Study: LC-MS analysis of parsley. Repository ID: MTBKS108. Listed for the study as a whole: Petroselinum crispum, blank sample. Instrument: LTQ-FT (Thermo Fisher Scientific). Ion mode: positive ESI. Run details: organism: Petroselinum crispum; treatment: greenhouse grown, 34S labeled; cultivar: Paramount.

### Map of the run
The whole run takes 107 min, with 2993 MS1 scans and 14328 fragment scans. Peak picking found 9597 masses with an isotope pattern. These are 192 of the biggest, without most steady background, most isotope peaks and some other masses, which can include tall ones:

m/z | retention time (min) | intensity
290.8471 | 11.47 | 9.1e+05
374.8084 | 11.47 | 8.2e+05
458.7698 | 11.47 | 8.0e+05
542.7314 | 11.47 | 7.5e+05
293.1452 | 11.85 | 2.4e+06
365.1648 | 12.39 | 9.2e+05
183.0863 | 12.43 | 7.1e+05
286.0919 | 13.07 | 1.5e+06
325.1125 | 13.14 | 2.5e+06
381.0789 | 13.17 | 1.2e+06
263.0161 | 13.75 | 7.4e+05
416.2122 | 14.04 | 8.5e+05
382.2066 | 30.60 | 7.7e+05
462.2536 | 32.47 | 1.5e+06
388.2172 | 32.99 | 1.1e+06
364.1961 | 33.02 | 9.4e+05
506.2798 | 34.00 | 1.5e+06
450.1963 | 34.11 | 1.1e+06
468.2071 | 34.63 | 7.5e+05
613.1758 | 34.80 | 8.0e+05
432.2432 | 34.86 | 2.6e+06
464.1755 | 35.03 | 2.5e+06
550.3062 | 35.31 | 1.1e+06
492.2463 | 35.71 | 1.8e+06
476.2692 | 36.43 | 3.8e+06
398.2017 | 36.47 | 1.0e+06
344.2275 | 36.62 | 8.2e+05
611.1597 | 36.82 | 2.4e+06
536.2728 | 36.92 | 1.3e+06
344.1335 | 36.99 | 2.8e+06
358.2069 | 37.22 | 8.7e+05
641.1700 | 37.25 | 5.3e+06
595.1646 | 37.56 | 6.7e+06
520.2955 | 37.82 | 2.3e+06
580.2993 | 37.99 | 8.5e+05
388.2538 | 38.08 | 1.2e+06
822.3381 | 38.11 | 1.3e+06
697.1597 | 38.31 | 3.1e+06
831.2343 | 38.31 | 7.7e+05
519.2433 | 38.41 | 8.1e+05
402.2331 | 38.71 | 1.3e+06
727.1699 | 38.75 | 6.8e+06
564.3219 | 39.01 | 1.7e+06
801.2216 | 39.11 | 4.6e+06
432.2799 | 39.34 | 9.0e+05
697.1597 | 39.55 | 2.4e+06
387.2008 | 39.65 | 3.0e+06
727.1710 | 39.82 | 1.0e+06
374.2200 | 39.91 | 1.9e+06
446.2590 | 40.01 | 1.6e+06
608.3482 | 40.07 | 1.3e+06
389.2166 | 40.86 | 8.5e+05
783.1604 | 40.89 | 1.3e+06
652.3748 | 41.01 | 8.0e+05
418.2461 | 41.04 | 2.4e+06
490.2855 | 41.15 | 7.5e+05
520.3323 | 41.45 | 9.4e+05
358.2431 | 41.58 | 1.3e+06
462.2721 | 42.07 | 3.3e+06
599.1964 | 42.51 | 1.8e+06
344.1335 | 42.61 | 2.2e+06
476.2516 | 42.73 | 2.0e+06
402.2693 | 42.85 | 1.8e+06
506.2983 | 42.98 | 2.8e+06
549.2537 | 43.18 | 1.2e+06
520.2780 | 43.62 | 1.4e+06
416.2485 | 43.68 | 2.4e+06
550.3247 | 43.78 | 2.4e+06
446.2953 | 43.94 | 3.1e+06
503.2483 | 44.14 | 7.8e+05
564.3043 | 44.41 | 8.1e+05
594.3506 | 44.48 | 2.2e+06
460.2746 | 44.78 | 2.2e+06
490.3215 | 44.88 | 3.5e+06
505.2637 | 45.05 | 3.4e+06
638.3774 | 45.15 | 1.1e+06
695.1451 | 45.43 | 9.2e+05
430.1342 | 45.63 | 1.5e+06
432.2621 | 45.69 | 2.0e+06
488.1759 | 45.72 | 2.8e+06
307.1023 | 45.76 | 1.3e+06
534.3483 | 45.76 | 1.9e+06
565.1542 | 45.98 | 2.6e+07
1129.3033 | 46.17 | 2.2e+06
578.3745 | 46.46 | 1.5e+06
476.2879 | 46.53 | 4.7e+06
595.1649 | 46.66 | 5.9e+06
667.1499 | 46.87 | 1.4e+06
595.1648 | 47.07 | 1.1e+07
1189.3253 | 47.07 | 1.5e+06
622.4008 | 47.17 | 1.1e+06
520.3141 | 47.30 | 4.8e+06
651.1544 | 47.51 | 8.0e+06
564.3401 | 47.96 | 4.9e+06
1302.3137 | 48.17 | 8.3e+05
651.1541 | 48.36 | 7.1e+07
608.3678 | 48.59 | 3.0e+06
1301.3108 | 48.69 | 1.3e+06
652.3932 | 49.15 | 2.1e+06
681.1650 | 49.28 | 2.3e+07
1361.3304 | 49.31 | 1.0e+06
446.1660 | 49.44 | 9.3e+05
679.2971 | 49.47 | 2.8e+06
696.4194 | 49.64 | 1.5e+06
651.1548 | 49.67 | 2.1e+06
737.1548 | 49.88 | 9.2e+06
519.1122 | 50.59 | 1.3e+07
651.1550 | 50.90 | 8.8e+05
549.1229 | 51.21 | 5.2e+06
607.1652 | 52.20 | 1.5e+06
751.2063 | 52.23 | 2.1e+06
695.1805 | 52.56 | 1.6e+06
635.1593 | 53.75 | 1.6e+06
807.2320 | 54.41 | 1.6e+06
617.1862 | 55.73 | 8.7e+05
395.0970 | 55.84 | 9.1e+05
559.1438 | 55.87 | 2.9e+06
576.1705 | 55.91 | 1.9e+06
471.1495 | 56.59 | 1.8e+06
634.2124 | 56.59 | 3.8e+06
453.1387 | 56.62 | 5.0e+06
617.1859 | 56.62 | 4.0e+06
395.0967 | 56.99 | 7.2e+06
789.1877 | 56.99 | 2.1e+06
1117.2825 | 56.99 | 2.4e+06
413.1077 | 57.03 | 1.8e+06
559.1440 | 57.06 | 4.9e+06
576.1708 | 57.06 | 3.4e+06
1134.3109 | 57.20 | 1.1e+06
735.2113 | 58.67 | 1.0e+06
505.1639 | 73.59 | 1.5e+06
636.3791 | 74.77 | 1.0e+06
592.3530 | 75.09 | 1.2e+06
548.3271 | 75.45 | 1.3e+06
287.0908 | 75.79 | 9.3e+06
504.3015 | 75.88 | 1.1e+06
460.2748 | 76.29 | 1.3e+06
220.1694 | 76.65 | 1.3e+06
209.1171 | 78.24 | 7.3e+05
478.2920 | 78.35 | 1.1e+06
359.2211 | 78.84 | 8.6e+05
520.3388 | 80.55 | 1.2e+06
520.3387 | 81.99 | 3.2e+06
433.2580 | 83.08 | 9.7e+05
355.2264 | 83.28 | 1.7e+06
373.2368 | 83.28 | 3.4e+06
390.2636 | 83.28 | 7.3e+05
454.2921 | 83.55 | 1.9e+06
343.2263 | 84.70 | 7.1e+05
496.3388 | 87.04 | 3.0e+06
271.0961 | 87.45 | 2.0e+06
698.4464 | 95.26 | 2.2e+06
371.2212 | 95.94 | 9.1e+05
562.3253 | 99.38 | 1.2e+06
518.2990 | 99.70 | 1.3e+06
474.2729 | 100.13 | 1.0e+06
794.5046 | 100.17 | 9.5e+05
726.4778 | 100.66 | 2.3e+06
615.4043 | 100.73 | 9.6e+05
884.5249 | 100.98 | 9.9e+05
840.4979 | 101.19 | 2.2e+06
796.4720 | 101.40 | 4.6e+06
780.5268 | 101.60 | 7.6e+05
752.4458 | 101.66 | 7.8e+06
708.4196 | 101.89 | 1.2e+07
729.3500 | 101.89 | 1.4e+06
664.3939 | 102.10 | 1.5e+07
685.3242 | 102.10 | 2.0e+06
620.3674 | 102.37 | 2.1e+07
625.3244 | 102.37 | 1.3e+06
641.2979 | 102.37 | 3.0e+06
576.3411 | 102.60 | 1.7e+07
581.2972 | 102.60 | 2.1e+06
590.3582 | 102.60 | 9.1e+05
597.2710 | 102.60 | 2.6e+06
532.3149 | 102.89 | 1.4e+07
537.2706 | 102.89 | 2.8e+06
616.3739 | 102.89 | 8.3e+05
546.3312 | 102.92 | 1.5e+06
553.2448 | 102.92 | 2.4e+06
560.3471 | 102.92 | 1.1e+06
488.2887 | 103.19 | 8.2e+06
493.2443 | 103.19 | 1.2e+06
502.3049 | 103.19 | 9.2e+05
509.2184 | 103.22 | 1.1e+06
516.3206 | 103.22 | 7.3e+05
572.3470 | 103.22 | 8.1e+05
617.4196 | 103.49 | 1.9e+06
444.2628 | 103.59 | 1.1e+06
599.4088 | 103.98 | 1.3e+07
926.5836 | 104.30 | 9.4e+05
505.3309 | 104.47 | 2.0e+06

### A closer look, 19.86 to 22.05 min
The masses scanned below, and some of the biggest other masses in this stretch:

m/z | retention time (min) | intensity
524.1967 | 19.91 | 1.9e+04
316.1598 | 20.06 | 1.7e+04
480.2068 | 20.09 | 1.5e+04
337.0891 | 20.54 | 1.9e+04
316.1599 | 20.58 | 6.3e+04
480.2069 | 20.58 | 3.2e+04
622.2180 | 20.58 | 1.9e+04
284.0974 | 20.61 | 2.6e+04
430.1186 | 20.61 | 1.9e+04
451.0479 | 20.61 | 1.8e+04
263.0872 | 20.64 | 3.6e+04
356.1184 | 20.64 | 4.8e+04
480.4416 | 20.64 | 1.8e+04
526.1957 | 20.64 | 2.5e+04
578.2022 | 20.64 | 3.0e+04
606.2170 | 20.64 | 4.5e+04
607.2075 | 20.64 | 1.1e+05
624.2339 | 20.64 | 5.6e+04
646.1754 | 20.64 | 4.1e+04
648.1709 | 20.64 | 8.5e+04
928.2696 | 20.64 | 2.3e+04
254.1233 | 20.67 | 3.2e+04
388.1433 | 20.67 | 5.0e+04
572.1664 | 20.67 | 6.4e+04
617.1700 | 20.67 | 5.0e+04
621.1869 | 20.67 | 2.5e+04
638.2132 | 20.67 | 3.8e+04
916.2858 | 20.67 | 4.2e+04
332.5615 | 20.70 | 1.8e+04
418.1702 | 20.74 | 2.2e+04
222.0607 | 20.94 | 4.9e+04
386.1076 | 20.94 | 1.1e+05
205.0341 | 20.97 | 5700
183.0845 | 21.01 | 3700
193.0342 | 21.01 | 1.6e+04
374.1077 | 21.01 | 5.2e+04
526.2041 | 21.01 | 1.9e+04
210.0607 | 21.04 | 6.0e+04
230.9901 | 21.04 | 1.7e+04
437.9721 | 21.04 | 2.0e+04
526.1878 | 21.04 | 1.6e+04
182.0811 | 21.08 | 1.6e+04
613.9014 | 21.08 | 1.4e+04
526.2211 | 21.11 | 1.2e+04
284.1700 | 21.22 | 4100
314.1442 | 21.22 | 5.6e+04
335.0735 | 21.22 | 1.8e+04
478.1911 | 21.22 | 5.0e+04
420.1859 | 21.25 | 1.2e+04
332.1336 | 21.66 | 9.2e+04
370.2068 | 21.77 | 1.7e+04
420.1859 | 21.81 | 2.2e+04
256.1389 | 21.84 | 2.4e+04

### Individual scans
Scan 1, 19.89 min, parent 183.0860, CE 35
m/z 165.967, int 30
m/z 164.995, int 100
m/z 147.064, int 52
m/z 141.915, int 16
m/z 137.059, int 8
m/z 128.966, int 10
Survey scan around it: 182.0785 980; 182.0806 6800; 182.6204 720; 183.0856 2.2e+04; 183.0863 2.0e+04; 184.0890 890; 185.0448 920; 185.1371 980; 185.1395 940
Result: Tentative composition C6H15O6+. Some main peaks are unassigned, so the spectrum may be mixed. The spectrum may be mixed.

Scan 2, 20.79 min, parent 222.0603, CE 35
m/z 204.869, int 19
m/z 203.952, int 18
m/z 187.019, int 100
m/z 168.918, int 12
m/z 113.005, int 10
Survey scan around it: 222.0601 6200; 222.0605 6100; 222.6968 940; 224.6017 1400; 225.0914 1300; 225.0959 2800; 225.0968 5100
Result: Tentative composition C7H12NO7+. A better scan would help confirm this. The spectrum may be mixed.

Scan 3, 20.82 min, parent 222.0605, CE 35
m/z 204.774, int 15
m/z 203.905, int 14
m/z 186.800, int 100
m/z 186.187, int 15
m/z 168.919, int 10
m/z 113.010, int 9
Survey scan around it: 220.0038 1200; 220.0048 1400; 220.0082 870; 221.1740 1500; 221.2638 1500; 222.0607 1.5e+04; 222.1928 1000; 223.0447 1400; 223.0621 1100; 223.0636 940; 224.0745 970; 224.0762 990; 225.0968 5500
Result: Tentative composition C7H12NO7+. A better scan would help confirm this. Some main peaks are unassigned, so the spectrum may be mixed.

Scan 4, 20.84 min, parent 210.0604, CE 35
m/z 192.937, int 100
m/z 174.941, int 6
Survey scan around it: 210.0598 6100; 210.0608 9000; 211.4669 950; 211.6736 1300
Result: Ion formula C6H12NO7+; adduct and structure open. A better scan would help confirm this. Some main peaks are unassigned, so the spectrum may be mixed.

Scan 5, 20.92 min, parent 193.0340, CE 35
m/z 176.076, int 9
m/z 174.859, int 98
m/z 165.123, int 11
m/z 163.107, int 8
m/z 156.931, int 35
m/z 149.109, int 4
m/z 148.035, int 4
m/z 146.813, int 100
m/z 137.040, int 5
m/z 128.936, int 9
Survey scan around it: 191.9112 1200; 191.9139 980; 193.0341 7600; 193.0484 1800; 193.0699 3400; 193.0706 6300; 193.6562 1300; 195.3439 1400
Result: Tentative composition C6H9O7+. This ion alone may not settle the call. Some main peaks are unassigned, so the spectrum may be mixed. The spectrum may be mixed.

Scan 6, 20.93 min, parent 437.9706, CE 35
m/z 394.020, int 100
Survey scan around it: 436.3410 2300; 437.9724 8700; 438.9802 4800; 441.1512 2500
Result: Likely inorganic or metal-containing ion. A better scan would help confirm this. Confidence 0.78.

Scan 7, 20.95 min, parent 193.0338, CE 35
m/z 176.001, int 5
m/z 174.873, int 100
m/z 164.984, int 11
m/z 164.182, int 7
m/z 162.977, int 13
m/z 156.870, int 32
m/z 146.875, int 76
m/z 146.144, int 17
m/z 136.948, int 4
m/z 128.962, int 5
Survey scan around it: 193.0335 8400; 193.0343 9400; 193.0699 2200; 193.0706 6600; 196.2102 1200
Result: Likely inorganic or metal-containing ion. Confidence 0.65. The spectrum may be mixed.

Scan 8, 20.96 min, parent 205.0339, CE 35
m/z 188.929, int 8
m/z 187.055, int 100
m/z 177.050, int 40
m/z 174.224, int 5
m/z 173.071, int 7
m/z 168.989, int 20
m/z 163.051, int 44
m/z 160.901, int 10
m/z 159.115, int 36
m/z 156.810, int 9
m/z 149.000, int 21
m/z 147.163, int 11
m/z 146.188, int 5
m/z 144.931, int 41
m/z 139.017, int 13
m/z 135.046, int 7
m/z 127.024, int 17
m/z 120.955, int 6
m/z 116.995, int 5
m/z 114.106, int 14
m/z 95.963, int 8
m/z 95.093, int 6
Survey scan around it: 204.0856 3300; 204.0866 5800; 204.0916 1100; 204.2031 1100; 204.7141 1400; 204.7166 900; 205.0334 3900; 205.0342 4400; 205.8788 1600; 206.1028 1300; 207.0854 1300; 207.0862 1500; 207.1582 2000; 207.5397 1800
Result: Tentative composition C7H9O7+. This ion alone may not settle the call. Some main peaks are unassigned, so the spectrum may be mixed. The spectrum may be mixed.

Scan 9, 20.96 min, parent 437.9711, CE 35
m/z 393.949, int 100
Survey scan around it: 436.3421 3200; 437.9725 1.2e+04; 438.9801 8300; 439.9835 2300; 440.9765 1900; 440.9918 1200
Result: Likely inorganic or metal-containing ion. Confidence 0.65.

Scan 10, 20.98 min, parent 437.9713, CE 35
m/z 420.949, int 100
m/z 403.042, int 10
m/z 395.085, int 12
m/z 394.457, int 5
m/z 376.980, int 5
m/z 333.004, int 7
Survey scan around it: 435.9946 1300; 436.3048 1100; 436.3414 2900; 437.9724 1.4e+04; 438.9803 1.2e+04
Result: Likely inorganic or metal-containing ion. A better scan would help confirm this. Confidence 0.78.

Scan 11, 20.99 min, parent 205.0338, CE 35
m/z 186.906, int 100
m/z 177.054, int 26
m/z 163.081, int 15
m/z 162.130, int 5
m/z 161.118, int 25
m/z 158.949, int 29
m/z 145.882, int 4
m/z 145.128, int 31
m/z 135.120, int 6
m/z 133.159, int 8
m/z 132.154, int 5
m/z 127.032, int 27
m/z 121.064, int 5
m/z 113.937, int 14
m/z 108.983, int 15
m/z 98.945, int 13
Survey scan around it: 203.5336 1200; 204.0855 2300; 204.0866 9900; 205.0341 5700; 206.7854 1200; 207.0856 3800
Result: Tentative composition C7H9O7+. This ion alone may not settle the call. Some main peaks are unassigned, so the spectrum may be mixed.

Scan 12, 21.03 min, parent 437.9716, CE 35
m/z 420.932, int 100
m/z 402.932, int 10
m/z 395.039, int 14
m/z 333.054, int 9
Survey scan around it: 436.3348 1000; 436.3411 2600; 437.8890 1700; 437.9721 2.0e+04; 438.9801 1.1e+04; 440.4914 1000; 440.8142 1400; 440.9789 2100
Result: Likely inorganic or metal-containing ion. A better scan would help confirm this. Confidence 0.78.

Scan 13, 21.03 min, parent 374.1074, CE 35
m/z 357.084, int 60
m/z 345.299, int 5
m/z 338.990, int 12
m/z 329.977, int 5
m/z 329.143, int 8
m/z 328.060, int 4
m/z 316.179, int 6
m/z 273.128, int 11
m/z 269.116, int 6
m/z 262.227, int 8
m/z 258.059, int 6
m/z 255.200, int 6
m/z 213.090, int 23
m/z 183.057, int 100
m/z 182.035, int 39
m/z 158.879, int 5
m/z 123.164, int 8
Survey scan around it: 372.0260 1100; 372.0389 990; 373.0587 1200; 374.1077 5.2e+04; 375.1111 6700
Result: Candidate ion formulas, none certain: C19H21ClN3OS+ 0.25; C12H22N3NaO7P+ 0.11. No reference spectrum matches.

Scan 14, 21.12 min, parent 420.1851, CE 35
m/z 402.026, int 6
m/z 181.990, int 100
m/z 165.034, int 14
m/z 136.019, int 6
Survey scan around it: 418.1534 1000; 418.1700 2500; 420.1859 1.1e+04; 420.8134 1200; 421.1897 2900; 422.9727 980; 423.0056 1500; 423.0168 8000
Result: Formula: undetermined. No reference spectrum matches.

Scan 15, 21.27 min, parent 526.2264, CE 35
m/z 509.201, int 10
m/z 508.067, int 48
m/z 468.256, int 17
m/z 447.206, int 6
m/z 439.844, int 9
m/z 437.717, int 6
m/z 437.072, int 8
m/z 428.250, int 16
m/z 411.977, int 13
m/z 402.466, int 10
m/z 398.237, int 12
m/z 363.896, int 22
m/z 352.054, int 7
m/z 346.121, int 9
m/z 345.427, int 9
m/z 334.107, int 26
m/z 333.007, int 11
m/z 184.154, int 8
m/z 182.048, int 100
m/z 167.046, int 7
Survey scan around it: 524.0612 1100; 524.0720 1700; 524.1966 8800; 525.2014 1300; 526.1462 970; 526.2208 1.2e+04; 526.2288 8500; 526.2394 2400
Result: Formula: undetermined. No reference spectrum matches. The spectrum may be mixed.

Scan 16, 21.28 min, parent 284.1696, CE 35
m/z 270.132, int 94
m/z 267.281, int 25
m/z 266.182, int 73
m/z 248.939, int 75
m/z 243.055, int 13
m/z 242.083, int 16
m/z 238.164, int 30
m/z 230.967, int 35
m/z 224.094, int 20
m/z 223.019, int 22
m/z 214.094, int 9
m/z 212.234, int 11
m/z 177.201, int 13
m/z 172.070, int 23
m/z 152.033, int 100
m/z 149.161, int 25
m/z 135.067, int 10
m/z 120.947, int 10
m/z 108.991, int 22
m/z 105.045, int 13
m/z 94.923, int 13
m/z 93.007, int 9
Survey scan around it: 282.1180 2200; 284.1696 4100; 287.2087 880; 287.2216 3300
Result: Precursor loses CH2O2 to 238.164. Formula: undetermined. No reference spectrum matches.

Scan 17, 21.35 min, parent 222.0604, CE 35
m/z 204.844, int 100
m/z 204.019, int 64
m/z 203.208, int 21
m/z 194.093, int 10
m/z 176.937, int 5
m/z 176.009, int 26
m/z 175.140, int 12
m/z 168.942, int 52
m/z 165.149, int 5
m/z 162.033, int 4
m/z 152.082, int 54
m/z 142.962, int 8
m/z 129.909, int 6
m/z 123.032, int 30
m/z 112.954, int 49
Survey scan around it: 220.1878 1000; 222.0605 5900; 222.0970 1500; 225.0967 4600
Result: Tentative composition C7H12NO7+. A better scan would help confirm this. Some main peaks are unassigned, so the spectrum may be mixed.

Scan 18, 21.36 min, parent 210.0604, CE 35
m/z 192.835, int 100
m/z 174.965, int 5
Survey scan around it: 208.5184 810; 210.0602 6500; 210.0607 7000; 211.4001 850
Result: Ion formula C6H12NO7+; adduct and structure open. A better scan would help confirm this. Some main peaks are unassigned, so the spectrum may be mixed.

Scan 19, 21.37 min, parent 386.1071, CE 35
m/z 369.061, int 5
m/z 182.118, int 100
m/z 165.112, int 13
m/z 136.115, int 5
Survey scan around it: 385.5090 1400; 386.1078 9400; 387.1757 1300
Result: Candidate ion formulas, none certain: C16H20NO10+ 0.51. If right, neutral C16H16O10, [M+NH4]+. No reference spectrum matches.

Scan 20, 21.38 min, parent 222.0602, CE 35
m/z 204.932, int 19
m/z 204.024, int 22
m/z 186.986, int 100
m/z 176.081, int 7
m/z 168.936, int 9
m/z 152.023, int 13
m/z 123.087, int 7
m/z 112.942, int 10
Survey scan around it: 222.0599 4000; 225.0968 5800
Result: Tentative composition C7H12NO7+. A better scan would help confirm this. Some main peaks are unassigned, so the spectrum may be mixed.

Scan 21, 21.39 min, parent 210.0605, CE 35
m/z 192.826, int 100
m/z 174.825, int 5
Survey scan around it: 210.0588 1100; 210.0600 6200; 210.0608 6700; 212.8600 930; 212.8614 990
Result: Ion formula C6H12NO7+; adduct and structure open. A better scan would help confirm this. Some main peaks are unassigned, so the spectrum may be mixed. The spectrum may be mixed.

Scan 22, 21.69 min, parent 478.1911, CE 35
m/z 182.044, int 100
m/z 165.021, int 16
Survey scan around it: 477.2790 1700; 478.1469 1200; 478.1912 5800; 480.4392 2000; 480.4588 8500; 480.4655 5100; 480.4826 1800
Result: Candidate ion formulas, none certain: C20H32NO12+ 0.50. If right, neutral C20H28O12, [M+NH4]+. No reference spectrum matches.

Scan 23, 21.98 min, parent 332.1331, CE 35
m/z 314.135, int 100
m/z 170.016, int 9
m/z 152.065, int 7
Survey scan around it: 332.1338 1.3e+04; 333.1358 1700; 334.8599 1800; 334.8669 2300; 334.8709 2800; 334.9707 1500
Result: Tentative composition C14H22NO8+. A better scan would help confirm this. Some main peaks are unassigned, so the spectrum may be mixed.

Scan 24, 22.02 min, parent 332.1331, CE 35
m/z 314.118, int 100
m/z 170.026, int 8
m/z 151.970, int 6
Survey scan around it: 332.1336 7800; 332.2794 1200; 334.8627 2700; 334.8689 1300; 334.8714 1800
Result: Tentative composition C14H22NO8+. A better scan would help confirm this.

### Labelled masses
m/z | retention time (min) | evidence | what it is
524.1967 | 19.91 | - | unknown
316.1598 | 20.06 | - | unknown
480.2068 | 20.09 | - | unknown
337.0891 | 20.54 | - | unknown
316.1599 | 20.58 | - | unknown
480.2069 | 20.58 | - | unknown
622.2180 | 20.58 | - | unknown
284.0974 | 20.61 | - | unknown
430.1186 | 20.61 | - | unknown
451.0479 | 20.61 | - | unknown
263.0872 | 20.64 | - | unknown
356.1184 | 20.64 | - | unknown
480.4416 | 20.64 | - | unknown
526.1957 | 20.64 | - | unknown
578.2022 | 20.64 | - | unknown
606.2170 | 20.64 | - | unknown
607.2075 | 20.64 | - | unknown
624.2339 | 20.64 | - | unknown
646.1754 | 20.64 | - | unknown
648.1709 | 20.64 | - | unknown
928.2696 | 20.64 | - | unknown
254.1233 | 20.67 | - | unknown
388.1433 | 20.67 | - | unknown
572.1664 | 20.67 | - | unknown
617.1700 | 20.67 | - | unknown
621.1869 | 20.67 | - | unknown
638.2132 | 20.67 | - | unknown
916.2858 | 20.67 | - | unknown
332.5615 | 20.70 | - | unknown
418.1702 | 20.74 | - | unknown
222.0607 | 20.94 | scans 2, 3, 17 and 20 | tentatively C7H12NO7+ (the spectrum may be mixed)
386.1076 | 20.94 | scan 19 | unknown
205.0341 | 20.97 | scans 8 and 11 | tentatively C7H9O7+ (the spectrum may be mixed)
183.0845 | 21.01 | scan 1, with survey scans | probably an isotope peak of 182.0811, and not the ion that its scan alone suggests
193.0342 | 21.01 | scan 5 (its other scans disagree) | tentatively C6H9O7+ (the spectrum may be mixed)
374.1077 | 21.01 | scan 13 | unknown
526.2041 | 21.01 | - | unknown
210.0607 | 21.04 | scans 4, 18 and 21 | probably C6H12NO7+ (the spectrum may be mixed)
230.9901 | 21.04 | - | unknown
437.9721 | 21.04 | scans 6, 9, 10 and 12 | probably an inorganic or metal-containing ion
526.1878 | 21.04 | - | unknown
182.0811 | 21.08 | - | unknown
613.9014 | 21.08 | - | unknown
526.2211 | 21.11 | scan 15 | unknown
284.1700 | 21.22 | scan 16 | unknown
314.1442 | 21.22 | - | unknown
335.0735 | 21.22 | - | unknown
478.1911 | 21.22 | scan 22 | unknown
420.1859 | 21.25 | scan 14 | unknown
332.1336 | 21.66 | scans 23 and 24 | tentatively C14H22NO8+ (the spectrum may be mixed)
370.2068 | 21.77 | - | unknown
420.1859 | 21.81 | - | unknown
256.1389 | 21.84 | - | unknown